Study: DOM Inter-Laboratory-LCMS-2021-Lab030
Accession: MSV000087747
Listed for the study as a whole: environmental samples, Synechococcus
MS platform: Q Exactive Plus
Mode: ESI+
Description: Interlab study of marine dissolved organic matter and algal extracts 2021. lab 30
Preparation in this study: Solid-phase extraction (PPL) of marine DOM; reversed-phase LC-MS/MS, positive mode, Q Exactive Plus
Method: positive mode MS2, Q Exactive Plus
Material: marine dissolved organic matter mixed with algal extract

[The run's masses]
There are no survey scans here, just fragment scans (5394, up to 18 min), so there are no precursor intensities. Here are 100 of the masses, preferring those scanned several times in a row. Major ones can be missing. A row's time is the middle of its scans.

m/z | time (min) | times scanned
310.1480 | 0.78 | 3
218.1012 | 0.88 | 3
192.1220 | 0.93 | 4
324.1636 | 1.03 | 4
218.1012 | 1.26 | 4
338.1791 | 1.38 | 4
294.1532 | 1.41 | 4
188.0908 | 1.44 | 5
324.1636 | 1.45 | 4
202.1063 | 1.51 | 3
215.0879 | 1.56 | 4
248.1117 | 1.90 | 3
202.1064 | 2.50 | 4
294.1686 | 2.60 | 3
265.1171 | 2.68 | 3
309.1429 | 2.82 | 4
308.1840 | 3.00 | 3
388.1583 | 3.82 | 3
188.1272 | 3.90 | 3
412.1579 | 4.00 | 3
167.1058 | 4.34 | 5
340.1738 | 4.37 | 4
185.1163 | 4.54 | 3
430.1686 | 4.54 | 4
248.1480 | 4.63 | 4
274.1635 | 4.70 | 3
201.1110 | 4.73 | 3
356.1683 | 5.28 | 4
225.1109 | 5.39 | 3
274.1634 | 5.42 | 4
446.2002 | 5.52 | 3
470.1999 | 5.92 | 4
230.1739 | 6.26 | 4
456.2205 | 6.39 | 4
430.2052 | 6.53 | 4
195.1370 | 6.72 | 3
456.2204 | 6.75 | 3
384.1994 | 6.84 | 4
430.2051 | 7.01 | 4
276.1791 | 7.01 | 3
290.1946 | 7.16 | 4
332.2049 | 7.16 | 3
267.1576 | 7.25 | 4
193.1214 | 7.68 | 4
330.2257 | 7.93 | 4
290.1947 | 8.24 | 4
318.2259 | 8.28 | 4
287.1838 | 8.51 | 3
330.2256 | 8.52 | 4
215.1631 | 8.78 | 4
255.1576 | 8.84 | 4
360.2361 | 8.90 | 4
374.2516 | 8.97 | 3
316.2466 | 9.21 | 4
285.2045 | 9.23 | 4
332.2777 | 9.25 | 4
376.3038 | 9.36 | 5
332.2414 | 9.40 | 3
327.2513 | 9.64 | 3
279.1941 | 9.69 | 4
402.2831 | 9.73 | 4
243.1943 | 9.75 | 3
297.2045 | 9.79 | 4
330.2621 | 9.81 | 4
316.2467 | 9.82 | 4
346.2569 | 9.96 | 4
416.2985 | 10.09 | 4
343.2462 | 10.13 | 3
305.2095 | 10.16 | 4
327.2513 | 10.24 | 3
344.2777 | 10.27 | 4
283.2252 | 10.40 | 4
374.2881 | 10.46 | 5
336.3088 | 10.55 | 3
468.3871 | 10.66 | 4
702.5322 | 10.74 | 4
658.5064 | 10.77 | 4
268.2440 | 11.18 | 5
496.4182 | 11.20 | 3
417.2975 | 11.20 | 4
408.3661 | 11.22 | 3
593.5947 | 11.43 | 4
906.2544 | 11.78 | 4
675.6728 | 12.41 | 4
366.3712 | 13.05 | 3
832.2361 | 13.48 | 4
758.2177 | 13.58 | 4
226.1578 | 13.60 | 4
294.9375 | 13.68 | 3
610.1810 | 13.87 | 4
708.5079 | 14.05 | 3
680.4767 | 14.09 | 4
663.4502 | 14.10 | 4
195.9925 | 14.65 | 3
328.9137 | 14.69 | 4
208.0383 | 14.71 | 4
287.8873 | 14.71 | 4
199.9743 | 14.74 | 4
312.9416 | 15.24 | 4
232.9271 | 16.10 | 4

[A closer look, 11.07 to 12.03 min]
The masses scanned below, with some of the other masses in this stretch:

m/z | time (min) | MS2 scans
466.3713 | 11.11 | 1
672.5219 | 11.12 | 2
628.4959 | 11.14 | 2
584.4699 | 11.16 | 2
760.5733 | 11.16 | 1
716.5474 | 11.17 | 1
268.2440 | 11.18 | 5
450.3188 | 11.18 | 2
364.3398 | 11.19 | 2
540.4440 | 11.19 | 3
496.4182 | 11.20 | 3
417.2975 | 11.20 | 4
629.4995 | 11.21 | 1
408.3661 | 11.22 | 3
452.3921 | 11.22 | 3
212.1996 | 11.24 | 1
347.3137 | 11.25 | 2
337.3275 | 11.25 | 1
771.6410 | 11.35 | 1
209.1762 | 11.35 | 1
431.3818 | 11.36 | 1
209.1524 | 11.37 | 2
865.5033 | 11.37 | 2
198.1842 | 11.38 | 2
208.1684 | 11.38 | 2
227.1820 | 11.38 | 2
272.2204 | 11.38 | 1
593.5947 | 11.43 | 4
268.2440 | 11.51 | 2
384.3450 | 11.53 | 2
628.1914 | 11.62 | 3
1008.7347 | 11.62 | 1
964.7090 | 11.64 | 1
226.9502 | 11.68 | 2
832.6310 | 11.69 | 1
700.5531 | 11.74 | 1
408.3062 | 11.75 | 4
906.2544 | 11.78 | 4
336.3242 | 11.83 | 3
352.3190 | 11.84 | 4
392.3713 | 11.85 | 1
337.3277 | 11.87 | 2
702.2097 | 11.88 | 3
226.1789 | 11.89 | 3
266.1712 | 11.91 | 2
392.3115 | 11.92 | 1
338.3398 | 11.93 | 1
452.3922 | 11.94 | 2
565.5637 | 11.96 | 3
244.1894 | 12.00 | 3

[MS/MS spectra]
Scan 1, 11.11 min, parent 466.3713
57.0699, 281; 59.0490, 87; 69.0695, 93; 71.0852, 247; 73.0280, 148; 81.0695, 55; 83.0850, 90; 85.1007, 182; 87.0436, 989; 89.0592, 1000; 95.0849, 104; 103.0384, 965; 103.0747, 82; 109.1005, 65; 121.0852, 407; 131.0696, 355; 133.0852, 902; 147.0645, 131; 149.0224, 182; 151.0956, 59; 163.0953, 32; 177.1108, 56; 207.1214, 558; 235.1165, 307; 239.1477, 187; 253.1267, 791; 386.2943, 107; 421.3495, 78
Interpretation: Assigned ions: 253.1267 C10H21O7+, 103.0384 C4H7O3+, 87.0436 C4H7O2+. Likely formula C24H48O7 ([M+NH4]+, ion C24H52NO7+).

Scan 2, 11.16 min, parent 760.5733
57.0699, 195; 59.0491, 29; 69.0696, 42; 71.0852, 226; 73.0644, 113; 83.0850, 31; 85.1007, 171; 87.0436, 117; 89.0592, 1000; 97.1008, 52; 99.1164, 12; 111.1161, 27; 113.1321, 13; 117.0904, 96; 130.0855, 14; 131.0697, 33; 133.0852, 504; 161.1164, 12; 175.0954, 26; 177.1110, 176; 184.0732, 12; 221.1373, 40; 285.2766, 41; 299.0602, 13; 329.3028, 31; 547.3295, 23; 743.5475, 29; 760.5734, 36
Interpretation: [M+NH4]+ of C38H78O13; a weak lead is CCCCCCCCCCCCCCOCCOCCOCCOCCOCCOCCOCCOCCOCCOCCOCCOCCO or something close to it. Class: Organooxygen compounds.

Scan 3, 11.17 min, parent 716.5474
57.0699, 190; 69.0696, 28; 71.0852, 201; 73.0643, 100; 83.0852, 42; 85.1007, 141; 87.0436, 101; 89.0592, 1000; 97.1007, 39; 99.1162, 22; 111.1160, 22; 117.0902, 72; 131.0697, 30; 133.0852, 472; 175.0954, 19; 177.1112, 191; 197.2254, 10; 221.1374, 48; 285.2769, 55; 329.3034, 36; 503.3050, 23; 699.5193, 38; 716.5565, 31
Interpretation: [M+NH4]+ of C36H74O12; a weak lead is CCCCCCCCCCCCCCOCCOCCOCCOCCOCCOCCOCCOCCOCCOCCOCCO or something close to it. Class: Organooxygen compounds.

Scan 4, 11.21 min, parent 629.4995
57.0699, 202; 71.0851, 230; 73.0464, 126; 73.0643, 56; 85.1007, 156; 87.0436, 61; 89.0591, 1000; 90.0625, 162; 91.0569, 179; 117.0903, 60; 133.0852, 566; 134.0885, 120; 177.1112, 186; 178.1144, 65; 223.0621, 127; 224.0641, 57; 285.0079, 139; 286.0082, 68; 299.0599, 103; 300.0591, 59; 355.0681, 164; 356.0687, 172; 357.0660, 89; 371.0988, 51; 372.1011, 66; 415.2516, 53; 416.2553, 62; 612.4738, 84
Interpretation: Likely formula C32H66O10 ([M+NH4]+, ion C32H70NO10+). Class: Organooxygen compounds. The selected precursor is its M+1 isotope peak.

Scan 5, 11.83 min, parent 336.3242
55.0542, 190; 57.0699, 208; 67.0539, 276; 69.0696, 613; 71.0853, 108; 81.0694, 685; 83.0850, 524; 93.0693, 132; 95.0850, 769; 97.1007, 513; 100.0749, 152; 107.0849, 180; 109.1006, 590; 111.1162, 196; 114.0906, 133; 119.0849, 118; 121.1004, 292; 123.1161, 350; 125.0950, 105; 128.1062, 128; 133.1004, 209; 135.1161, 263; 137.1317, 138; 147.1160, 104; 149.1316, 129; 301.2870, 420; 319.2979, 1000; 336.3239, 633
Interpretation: Tentatively the lipid FA 22:2 amide (C22H41NO, [M+H]+).

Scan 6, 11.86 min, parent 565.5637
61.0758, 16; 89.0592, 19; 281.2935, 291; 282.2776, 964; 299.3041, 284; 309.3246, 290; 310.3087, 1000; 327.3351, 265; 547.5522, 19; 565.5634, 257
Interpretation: [M+H]+ of C36H72N2O2; probably N-[2-(hexadecanoylamino)ethyl]octadecanamide, CCCCCCCCCCCCCCCCCC(=O)NCCNC(=O)CCCCCCCCCCCCCCC or a near isomer. Class: Fatty Acyls.

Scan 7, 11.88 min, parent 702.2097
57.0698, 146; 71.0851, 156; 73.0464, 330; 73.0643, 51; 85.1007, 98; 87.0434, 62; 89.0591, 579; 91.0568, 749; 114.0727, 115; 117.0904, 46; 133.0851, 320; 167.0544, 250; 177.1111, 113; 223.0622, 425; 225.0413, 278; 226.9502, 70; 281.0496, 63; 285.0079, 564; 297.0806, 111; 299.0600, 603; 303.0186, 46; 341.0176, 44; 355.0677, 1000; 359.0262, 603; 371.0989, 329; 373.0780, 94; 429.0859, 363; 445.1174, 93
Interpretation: Reads as siloxane background ion.

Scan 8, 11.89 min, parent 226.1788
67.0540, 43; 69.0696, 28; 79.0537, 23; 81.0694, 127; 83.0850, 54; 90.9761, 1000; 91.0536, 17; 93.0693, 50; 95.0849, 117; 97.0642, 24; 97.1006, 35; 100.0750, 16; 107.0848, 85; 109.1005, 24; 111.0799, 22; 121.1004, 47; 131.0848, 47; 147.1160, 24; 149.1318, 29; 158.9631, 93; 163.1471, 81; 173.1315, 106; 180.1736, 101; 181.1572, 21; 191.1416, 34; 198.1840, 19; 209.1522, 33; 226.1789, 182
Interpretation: Fragments: 180.1736 C12H22N+, 173.1315 C13H17+, 163.1471 C12H19+, 107.0848 C8H11+, 95.0849 C7H11+, 81.0694 C6H9+. Best ion formula, uncertain: C13H24NO2+. Some main peaks are unassigned, so the spectrum may be mixed.

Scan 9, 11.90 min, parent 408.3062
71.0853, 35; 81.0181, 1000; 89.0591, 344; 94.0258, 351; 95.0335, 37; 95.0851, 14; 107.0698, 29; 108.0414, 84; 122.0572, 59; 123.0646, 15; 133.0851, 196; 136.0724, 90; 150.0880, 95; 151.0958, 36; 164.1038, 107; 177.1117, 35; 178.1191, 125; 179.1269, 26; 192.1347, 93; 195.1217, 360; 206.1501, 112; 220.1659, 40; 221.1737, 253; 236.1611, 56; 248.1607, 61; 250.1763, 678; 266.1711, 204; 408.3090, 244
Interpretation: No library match. Formula: undetermined. Fragments with one fitting formula: 133.0851 C6H13O3+, 89.0591 C4H9O2+. Possible markers: 133.0851 (polyethylene glycol unit), 89.0591 (polyethylene glycol unit).

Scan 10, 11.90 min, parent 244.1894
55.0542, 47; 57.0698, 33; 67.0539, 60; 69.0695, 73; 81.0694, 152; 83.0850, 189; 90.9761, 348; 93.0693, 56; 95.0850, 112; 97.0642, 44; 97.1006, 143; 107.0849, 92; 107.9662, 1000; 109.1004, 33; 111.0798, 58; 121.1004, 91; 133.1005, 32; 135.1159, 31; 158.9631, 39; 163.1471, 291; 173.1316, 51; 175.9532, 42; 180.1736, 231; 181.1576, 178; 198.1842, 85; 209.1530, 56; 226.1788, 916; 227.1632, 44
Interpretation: Likely formula C13H25NO3 ([M+H]+, ion C13H26NO3+).
Chance of each structure for C13H25NO3 [M+H]+:
  13-amino-13-oxotridecanoic acid, NC(=O)CCCCCCCCCCCC(=O)O (in silico), p=0.12
  none of these, p=0.88

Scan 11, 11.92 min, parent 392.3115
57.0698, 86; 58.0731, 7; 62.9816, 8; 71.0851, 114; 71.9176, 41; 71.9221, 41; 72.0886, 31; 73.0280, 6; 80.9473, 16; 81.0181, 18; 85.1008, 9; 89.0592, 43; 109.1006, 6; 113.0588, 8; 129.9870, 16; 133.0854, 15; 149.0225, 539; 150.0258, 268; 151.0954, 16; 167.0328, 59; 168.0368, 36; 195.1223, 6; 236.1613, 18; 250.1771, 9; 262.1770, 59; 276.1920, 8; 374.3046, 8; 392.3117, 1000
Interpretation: Composition C22H43NNaO3+; not identified further. This ion alone may not settle the call.

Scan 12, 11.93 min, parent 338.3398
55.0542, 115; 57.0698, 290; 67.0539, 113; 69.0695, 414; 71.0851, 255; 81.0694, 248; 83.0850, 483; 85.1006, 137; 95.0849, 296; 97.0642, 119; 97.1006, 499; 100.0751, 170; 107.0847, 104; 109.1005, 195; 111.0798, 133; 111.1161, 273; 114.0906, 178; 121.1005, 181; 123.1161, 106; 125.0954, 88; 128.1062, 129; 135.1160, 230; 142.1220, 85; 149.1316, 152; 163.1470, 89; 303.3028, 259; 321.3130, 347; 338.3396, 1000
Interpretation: Likely formula C22H43NO ([M+H]+, ion C22H44NO+). Class: Fatty Acyls.

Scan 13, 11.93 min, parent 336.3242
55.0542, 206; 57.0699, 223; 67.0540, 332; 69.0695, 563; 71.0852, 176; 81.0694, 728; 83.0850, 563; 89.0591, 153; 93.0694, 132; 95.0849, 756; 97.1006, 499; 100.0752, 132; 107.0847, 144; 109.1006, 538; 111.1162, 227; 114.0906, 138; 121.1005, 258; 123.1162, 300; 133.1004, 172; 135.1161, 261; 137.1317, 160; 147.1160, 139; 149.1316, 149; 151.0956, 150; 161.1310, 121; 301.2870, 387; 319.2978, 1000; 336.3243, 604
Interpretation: Fragment formulas: 319.2978 C22H39O+, 95.0849 C7H11+, 81.0694 C6H9+. Tentatively the lipid FA 22:2 amide (C22H41NO, [M+H]+).

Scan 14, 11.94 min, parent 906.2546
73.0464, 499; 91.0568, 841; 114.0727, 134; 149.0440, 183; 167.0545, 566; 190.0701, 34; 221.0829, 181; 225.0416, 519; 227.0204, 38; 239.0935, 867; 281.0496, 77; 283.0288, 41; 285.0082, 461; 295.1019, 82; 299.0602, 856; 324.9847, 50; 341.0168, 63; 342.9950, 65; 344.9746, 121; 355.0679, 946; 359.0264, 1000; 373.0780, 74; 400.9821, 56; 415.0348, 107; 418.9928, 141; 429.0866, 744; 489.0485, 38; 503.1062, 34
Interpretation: Reads as siloxane background ion.

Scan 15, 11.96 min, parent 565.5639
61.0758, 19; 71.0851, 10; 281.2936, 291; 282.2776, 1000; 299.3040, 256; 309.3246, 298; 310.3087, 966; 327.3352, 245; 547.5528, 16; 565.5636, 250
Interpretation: Assigned ions: 310.3087 C20H40NO+, 309.3246 C20H41N2+, 282.2776 C18H36NO+. [M+H]+ of C36H72N2O2; probably N-[2-(hexadecanoylamino)ethyl]octadecanamide, CCCCCCCCCCCCCCCCCC(=O)NCCNC(=O)CCCCCCCCCCCCCCC or a near isomer. Class: Fatty Acyls.

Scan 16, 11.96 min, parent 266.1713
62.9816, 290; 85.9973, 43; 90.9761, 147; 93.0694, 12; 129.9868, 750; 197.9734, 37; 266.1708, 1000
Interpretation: Composition C13H25NNaO3+; not identified further. This ion alone may not settle the call. Some main peaks are unassigned, so the spectrum may be mixed.

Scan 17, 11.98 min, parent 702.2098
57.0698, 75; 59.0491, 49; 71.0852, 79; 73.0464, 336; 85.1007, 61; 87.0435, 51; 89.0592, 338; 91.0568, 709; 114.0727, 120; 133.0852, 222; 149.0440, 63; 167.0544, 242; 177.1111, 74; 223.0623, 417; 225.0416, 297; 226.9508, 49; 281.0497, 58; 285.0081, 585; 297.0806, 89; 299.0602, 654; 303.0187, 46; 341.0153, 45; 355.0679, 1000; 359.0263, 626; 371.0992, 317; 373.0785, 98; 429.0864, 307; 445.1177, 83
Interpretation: Reads as siloxane background ion.

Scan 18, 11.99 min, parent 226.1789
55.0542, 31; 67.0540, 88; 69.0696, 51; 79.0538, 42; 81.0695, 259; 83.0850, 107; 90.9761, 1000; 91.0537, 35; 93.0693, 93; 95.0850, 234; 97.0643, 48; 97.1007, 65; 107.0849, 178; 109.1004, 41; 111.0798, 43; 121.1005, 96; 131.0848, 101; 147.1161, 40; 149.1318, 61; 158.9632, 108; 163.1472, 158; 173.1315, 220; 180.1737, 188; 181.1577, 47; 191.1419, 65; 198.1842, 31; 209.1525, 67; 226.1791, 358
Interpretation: Best ion formula, uncertain: C13H24NO2+.

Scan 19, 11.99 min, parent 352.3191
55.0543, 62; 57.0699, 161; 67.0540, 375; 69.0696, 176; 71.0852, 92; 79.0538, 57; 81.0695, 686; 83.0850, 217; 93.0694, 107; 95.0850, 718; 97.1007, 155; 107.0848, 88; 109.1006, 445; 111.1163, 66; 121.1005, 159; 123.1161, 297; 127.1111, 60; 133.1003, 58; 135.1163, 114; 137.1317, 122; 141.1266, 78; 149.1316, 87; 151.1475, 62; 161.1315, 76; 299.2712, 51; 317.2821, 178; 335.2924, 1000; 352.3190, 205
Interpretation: Tentatively the lipid FA 22:3 (C22H38O2, [M+NH4]+).

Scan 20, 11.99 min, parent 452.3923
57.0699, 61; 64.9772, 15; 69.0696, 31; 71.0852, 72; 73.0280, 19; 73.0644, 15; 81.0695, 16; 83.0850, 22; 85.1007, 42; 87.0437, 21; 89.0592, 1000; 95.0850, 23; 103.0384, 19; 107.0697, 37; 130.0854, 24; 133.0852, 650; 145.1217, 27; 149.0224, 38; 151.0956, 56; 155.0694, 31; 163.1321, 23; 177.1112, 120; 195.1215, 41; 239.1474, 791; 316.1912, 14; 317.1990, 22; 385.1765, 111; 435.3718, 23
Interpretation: Assigned product ions: 239.1474 C10H23O6+, 151.0956 C6H15O4+, 71.0852 C5H11+, 57.0699 C4H9+. [M+NH4]+ of C24H50O6; probably CCCCCCCCCCCCCCOCCOCCOCCOCCOCCO or a near isomer. Class: Organooxygen compounds.

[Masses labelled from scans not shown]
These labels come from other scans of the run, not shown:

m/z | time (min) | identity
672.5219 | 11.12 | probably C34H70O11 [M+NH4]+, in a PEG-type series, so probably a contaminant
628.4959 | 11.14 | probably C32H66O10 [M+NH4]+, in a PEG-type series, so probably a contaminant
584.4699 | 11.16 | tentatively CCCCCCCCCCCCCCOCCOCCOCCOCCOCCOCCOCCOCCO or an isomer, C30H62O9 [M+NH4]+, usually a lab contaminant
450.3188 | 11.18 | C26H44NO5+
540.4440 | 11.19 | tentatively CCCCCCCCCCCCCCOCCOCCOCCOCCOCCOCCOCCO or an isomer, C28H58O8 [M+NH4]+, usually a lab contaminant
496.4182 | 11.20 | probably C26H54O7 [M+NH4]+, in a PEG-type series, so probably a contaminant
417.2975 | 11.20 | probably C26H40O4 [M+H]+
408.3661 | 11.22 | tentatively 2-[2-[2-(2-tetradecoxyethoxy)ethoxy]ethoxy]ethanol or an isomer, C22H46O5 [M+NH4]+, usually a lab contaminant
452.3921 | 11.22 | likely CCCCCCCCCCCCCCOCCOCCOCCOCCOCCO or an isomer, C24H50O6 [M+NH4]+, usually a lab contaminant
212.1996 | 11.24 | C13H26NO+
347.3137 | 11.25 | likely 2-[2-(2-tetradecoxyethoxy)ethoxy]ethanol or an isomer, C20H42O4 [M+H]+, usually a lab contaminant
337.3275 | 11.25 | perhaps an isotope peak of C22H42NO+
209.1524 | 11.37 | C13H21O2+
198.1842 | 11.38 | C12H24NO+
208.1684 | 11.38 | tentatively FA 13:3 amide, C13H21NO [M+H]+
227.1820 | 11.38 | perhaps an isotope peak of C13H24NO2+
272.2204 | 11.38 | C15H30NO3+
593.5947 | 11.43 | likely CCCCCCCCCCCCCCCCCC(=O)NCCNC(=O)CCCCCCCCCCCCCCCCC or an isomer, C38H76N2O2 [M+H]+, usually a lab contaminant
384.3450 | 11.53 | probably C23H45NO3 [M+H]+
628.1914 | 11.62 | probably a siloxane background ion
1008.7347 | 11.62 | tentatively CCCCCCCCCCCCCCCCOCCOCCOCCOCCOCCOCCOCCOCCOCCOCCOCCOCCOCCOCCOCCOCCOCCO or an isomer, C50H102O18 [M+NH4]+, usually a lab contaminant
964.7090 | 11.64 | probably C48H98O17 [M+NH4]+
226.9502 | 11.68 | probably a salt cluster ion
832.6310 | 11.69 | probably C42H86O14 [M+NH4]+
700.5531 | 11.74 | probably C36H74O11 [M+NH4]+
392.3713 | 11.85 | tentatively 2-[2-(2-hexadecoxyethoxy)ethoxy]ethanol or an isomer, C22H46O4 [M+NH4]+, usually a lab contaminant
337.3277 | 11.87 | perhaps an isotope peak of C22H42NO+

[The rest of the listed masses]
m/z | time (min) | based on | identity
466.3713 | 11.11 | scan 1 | probably C24H48O7 [M+NH4]+
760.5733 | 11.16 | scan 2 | tentatively CCCCCCCCCCCCCCOCCOCCOCCOCCOCCOCCOCCOCCOCCOCCOCCOCCO or an isomer, C38H78O13 [M+NH4]+, usually a lab contaminant
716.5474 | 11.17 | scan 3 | tentatively CCCCCCCCCCCCCCOCCOCCOCCOCCOCCOCCOCCOCCOCCOCCOCCO or an isomer, C36H74O12 [M+NH4]+, usually a lab contaminant
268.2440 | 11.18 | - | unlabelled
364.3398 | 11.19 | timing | probably [M+NH4]+ of the molecule that gives 347.3137 (likely 2-[2-(2-tetradecoxyethoxy)ethoxy]ethanol or an isomer), usually a lab contaminant
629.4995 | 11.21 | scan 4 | perhaps an isotope peak of C32H70NO10+
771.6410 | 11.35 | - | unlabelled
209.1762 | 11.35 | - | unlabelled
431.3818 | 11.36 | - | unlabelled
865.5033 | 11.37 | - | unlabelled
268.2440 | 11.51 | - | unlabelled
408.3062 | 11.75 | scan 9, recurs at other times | unlabelled (perhaps background, or a peak's tail)
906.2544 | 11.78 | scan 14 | probably a siloxane background ion
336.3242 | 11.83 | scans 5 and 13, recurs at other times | tentatively FA 22:2 amide, C22H41NO [M+H]+, usually a lab contaminant (perhaps background, or a peak's tail)
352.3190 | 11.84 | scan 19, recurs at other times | tentatively FA 22:3, C22H38O2 [M+NH4]+ (perhaps background, or a peak's tail)
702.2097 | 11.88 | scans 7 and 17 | probably a siloxane background ion
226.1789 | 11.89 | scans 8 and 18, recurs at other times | tentatively C13H24NO2+ (the spectrum may be mixed) (perhaps background, or a peak's tail)
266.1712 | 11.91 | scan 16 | probably C13H25NNaO3+ (the spectrum may be mixed)
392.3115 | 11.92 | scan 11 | probably C22H43NNaO3+
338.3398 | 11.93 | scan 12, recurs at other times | probably C22H43NO [M+H]+ (perhaps background, or a peak's tail)
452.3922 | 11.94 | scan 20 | likely CCCCCCCCCCCCCCOCCOCCOCCOCCOCCO or an isomer, C24H50O6 [M+NH4]+, usually a lab contaminant
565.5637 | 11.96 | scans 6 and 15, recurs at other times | likely N-[2-(hexadecanoylamino)ethyl]octadecanamide or an isomer, C36H72N2O2 [M+H]+, usually a lab contaminant (perhaps background, or a peak's tail)
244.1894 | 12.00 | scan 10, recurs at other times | probably C13H25NO3 [M+H]+ (perhaps background, or a peak's tail)

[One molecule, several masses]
- At 11.25 min, 2 masses probably come from one molecule, likely 2-[2-(2-tetradecoxyethoxy)ethoxy]ethanol or an isomer (C20H42O4), usually a lab contaminant: 347.3137 [M+H]+ and 364.3398 [M+NH4]+.